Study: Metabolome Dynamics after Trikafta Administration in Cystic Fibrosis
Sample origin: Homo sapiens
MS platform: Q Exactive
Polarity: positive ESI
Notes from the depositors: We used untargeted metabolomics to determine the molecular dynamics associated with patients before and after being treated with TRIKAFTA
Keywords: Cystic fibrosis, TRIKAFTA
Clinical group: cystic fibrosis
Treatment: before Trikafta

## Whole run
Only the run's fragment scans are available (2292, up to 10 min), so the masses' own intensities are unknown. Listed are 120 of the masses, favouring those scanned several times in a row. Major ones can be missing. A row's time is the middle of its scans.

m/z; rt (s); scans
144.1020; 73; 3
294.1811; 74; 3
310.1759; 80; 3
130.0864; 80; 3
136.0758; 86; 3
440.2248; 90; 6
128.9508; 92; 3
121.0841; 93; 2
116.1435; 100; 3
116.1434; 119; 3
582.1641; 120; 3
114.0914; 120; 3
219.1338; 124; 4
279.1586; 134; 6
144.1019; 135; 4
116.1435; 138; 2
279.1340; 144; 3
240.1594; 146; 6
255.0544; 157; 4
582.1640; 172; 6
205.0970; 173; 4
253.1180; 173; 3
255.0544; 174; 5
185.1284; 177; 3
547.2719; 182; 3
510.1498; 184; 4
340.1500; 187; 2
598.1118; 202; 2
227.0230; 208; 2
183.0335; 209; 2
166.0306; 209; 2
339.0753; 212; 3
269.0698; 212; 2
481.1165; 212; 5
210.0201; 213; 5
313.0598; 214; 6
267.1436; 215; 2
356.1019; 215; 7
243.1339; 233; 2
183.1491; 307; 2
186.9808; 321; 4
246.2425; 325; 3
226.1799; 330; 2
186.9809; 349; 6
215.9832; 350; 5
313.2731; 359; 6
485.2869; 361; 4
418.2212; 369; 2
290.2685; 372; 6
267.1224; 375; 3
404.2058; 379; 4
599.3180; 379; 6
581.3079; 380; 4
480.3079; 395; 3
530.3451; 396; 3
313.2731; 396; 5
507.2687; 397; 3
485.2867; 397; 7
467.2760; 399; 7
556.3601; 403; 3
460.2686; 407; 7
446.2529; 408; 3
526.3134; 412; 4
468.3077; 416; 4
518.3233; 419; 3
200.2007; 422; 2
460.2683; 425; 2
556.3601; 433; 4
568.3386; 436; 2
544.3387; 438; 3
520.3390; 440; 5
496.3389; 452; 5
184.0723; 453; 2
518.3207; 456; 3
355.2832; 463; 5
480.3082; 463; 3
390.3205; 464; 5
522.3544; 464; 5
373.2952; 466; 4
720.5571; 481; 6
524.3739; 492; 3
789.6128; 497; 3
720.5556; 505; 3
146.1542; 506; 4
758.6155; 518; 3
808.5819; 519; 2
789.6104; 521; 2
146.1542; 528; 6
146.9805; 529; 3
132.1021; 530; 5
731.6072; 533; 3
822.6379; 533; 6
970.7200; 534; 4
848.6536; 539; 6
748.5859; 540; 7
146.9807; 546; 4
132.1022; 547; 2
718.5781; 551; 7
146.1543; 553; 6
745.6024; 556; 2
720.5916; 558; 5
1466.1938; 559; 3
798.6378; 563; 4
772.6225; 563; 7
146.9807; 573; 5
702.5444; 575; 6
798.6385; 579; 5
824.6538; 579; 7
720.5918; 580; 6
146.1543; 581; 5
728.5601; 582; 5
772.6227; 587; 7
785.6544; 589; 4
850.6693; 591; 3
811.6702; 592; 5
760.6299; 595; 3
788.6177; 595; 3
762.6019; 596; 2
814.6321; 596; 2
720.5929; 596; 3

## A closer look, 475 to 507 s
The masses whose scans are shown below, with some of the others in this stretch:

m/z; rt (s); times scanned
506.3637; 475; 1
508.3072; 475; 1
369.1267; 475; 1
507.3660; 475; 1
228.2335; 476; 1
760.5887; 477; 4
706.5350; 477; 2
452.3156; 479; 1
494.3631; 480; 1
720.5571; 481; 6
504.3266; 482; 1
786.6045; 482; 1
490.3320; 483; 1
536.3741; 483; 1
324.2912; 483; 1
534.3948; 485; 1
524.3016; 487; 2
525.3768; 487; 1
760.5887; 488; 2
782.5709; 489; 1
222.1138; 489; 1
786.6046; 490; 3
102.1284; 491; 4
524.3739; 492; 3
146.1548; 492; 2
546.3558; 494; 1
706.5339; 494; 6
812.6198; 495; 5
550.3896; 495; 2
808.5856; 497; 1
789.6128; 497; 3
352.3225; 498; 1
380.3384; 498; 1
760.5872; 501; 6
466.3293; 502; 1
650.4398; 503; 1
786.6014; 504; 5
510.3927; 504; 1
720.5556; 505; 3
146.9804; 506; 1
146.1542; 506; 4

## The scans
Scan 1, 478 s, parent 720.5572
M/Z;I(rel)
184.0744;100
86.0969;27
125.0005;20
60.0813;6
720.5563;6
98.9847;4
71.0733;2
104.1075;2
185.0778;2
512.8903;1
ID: phosphatidylcholine; PC 31:0; C39H78NO8P; [M+H]+. Only the total of carbons and double bonds is known.

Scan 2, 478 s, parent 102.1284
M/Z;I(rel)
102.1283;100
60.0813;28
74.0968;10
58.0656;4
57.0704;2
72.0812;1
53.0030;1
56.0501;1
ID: Ion formula C6H16N+; adduct and structure open.

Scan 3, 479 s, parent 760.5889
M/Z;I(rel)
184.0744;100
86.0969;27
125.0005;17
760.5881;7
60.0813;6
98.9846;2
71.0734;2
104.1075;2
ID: Fragments are those of a phosphatidylcholine. Mass fits PC 34:1, C42H82NO8P, as [M+H]+.

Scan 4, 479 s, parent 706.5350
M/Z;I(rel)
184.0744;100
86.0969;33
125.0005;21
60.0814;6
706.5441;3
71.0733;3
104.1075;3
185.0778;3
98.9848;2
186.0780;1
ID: Level 3: PC 30:0 | C38H76NO8P | [M+H]+.

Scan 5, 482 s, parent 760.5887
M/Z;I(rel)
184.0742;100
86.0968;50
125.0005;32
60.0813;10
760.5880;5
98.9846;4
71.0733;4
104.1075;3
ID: Fragments are those of a phosphatidylcholine. Mass fits PC 34:1, C42H82NO8P, as [M+H]+. Sum composition; the individual chains are not resolved.

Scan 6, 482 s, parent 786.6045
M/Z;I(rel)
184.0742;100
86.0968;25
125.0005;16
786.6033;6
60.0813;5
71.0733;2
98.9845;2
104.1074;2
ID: Fragments are those of a phosphatidylcholine. Mass fits PC 36:2, C44H84NO8P, as [M+H]+. Sum composition; the individual chains are not resolved.

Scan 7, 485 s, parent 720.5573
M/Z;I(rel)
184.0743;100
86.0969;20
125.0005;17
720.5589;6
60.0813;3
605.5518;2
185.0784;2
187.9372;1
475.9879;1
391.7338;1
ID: [M+H]+ of PC 31:0, C39H78NO8P (rule-based lipid annotation). Only the total of carbons and double bonds is known.

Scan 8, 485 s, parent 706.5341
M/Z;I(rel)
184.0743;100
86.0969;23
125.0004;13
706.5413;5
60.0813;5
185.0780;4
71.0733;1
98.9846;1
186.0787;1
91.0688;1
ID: Fragments are those of a phosphatidylcholine. Mass fits PC 30:0, C38H76NO8P, as [M+H]+. Sum composition; the individual chains are not resolved.

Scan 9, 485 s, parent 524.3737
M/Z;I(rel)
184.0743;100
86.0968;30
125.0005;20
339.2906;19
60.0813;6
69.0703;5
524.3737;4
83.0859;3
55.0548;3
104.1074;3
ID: lysophosphatidylcholine; LPC 18:0; C26H54NO7P; [M+H]+.

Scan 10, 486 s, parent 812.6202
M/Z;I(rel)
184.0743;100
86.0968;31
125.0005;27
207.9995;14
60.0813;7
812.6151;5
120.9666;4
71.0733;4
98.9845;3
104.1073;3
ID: Fragments are those of a phosphatidylcholine. Mass fits PC 38:3, C46H86NO8P, as [M+H]+. Sum composition; the individual chains are not resolved.

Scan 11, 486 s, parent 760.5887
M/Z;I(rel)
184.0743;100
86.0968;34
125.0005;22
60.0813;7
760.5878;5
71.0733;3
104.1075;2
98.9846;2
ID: phosphatidylcholine; PC 34:1; C42H82NO8P; [M+H]+. Only the total of carbons and double bonds is known.

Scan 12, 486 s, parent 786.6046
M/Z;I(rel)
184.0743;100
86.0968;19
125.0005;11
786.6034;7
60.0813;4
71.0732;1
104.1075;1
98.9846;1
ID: Level 3: PC 36:2 | C44H84NO8P | [M+H]+. Only the total of carbons and double bonds is known.

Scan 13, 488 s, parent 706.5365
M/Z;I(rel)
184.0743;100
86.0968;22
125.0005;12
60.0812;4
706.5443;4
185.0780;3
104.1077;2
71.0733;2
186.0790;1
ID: Fragments are those of a phosphatidylcholine. Mass fits PC 30:0, C38H76NO8P, as [M+H]+. Only the total of carbons and double bonds is known.

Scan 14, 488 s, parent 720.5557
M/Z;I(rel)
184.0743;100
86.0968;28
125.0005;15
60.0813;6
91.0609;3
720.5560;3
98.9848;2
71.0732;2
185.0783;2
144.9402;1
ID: PC 31:0, C39H78NO8P, [M+H]+; phosphatidylcholine by its class-specific fragments.

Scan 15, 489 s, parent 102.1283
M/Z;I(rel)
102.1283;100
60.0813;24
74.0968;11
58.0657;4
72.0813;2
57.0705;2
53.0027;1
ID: Ion formula C6H16N+; adduct and structure open.

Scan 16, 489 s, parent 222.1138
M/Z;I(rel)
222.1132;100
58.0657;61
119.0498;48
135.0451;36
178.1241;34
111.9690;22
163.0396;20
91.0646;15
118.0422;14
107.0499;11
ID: Ion formula C12H16NO3+; adduct and structure open.

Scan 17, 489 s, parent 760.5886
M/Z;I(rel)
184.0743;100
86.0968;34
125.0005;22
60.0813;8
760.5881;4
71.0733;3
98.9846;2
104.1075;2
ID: PC 34:1, C42H82NO8P, [M+H]+; phosphatidylcholine by its class-specific fragments. Sum composition; the individual chains are not resolved.

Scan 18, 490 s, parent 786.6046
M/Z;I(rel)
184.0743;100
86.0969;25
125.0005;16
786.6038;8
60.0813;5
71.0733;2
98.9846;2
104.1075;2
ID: [M+H]+ of PC 36:2, C44H84NO8P (rule-based lipid annotation).

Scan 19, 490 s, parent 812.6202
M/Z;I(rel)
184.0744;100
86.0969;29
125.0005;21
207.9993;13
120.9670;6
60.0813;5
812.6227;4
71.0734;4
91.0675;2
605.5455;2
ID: Lipid: PC 38:3 (C46H86NO8P, [M+H]+). Sum composition; the individual chains are not resolved.

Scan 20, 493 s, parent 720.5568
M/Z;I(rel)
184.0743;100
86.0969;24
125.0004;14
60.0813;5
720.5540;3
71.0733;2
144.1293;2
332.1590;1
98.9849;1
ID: Lipid: PC 31:0 (C39H78NO8P, [M+H]+). Only the total of carbons and double bonds is known.

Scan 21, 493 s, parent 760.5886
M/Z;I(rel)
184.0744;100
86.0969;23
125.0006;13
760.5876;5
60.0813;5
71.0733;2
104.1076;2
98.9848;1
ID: phosphatidylcholine; PC 34:1; C42H82NO8P; [M+H]+.

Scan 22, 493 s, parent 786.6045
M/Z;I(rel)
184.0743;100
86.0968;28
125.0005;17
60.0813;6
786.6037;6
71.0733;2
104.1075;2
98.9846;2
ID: PC 36:2, C44H84NO8P, [M+H]+; phosphatidylcholine by its class-specific fragments.

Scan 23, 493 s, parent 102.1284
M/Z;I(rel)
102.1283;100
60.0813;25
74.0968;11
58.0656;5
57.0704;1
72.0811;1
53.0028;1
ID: Ion formula C6H16N+; adduct and structure open.

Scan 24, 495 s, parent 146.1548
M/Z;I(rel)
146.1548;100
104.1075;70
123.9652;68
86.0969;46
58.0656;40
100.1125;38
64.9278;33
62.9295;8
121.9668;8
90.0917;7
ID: Ion formula C8H20NO+; adduct and structure open. Class: Organonitrogen compounds. May be an in-source fragment.

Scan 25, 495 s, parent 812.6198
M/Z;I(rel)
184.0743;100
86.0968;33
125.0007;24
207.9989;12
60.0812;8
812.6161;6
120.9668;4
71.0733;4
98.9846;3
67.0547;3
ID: PC 38:3, C46H86NO8P, [M+H]+; phosphatidylcholine by its class-specific fragments. Sum composition; the individual chains are not resolved.

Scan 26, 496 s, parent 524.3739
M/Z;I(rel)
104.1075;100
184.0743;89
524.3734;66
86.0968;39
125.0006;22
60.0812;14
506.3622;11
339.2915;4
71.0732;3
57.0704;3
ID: Ion formula C26H55NO7P+; adduct and structure open.

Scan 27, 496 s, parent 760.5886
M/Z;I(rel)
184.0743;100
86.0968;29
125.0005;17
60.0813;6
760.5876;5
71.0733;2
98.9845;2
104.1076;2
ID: [M+H]+ of PC 34:1, C42H82NO8P (rule-based lipid annotation).

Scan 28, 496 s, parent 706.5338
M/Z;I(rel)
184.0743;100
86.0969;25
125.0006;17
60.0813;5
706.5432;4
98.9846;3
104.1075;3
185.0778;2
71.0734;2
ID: Level 3: PC 30:0 | C38H76NO8P | [M+H]+.

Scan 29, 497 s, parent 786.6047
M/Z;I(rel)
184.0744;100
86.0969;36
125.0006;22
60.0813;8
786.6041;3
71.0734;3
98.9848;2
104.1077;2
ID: phosphatidylcholine; PC 36:2; C44H84NO8P; [M+H]+. Only the total of carbons and double bonds is known.

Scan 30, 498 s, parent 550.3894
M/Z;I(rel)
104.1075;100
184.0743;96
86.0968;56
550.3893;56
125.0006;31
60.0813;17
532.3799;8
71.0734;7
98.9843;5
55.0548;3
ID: LPC 20:1, C28H56NO7P, [M+H]+; lysophosphatidylcholine by its class-specific fragments. The chain is known only by its carbons and double bonds.

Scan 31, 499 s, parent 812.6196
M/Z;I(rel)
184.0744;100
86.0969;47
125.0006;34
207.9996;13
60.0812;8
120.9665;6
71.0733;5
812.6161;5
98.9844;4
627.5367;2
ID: Level 3: PC 38:3 | C46H86NO8P | [M+H]+. Sum composition; the individual chains are not resolved.

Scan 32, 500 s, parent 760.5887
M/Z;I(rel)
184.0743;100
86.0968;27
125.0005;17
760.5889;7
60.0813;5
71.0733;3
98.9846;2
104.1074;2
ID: Level 3: PC 34:1 | C42H82NO8P | [M+H]+.

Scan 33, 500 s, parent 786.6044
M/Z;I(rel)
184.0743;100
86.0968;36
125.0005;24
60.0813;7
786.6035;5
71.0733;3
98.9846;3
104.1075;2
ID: PC 36:2, C44H84NO8P, [M+H]+; phosphatidylcholine by its class-specific fragments. Sum composition; the individual chains are not resolved.

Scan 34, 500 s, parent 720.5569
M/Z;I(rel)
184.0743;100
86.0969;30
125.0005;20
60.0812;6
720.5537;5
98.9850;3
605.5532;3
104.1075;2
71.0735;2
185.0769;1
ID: [M+H]+ of PC 31:0, C39H78NO8P (rule-based lipid annotation).

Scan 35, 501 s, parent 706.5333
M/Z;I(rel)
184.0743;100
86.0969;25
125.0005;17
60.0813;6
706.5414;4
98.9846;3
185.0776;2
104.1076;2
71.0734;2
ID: Level 3: PC 30:0 | C38H76NO8P | [M+H]+. Sum composition; the individual chains are not resolved.

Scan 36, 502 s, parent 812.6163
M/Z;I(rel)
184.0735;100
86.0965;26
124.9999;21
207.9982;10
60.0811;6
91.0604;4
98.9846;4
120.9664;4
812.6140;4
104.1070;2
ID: Fragments are those of a phosphatidylcholine. Mass fits PC 38:3, C46H86NO8P, as [M+H]+. Only the total of carbons and double bonds is known.

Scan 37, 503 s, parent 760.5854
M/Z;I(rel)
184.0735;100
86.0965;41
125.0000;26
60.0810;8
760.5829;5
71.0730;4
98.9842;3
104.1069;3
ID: Lipid: PC 34:1 (C42H82NO8P, [M+H]+). Only the total of carbons and double bonds is known.

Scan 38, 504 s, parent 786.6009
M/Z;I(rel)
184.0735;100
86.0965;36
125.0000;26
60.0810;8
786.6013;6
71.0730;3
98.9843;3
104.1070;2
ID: Level 3: PC 36:2 | C44H84NO8P | [M+H]+.

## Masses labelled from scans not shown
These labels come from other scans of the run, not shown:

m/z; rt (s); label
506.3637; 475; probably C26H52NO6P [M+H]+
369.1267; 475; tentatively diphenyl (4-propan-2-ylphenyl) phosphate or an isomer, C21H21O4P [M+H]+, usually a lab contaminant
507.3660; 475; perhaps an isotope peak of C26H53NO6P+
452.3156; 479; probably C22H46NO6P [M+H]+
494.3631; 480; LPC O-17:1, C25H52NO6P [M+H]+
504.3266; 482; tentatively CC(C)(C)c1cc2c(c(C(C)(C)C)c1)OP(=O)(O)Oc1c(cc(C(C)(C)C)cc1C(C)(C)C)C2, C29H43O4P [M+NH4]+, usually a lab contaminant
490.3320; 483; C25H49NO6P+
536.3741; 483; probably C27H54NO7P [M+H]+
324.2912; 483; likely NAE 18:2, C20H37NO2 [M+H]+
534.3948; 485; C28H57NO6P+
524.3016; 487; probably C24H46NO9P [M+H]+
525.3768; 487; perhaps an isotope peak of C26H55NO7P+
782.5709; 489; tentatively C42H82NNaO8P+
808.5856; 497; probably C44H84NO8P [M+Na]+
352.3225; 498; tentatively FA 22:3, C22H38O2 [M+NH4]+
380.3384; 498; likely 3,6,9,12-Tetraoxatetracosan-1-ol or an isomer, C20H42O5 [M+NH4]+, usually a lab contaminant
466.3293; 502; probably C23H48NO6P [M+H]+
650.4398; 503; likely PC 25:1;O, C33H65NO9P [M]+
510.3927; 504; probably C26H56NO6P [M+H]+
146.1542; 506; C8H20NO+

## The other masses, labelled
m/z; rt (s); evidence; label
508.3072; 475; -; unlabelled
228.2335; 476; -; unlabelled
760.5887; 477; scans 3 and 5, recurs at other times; PC 34:1, C42H82NO8P [M+H]+ (perhaps background, or a peak's tail)
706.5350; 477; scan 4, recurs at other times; PC 30:0, C38H76NO8P [M+H]+ (perhaps background, or a peak's tail)
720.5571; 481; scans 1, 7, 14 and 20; PC 31:0, C39H78NO8P [M+H]+
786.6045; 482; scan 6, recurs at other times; PC 36:2, C44H84NO8P [M+H]+ (perhaps background, or a peak's tail)
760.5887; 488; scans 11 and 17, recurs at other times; PC 34:1, C42H82NO8P [M+H]+ (perhaps background, or a peak's tail)
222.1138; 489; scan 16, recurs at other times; C12H16NO3+ (perhaps background, or a peak's tail)
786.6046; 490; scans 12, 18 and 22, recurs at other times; PC 36:2, C44H84NO8P [M+H]+ (perhaps background, or a peak's tail)
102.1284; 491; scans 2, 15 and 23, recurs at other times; C6H16N+ (perhaps background, or a peak's tail)
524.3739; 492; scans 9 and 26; LPC 18:0, C26H54NO7P [M+H]+
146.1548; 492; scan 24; C8H20NO+
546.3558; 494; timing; probably [M+Na]+ of the molecule that gives 524.3739 (LPC 18:0)
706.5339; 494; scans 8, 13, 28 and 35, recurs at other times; PC 30:0, C38H76NO8P [M+H]+ (perhaps background, or a peak's tail)
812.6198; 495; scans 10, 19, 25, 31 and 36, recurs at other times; PC 38:3, C46H86NO8P [M+H]+ (perhaps background, or a peak's tail)
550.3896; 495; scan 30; LPC 20:1, C28H56NO7P [M+H]+
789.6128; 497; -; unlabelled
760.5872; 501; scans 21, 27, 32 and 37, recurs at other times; PC 34:1, C42H82NO8P [M+H]+ (perhaps background, or a peak's tail)
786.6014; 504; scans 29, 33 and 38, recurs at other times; PC 36:2, C44H84NO8P [M+H]+ (perhaps background, or a peak's tail)
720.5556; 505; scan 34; PC 31:0, C39H78NO8P [M+H]+
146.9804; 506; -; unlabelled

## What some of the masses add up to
- At 492 s, 2 masses probably come from one molecule, LPC 18:0 (C26H54NO7P): 524.3739 [M+H]+ and 546.3558 [M+Na]+.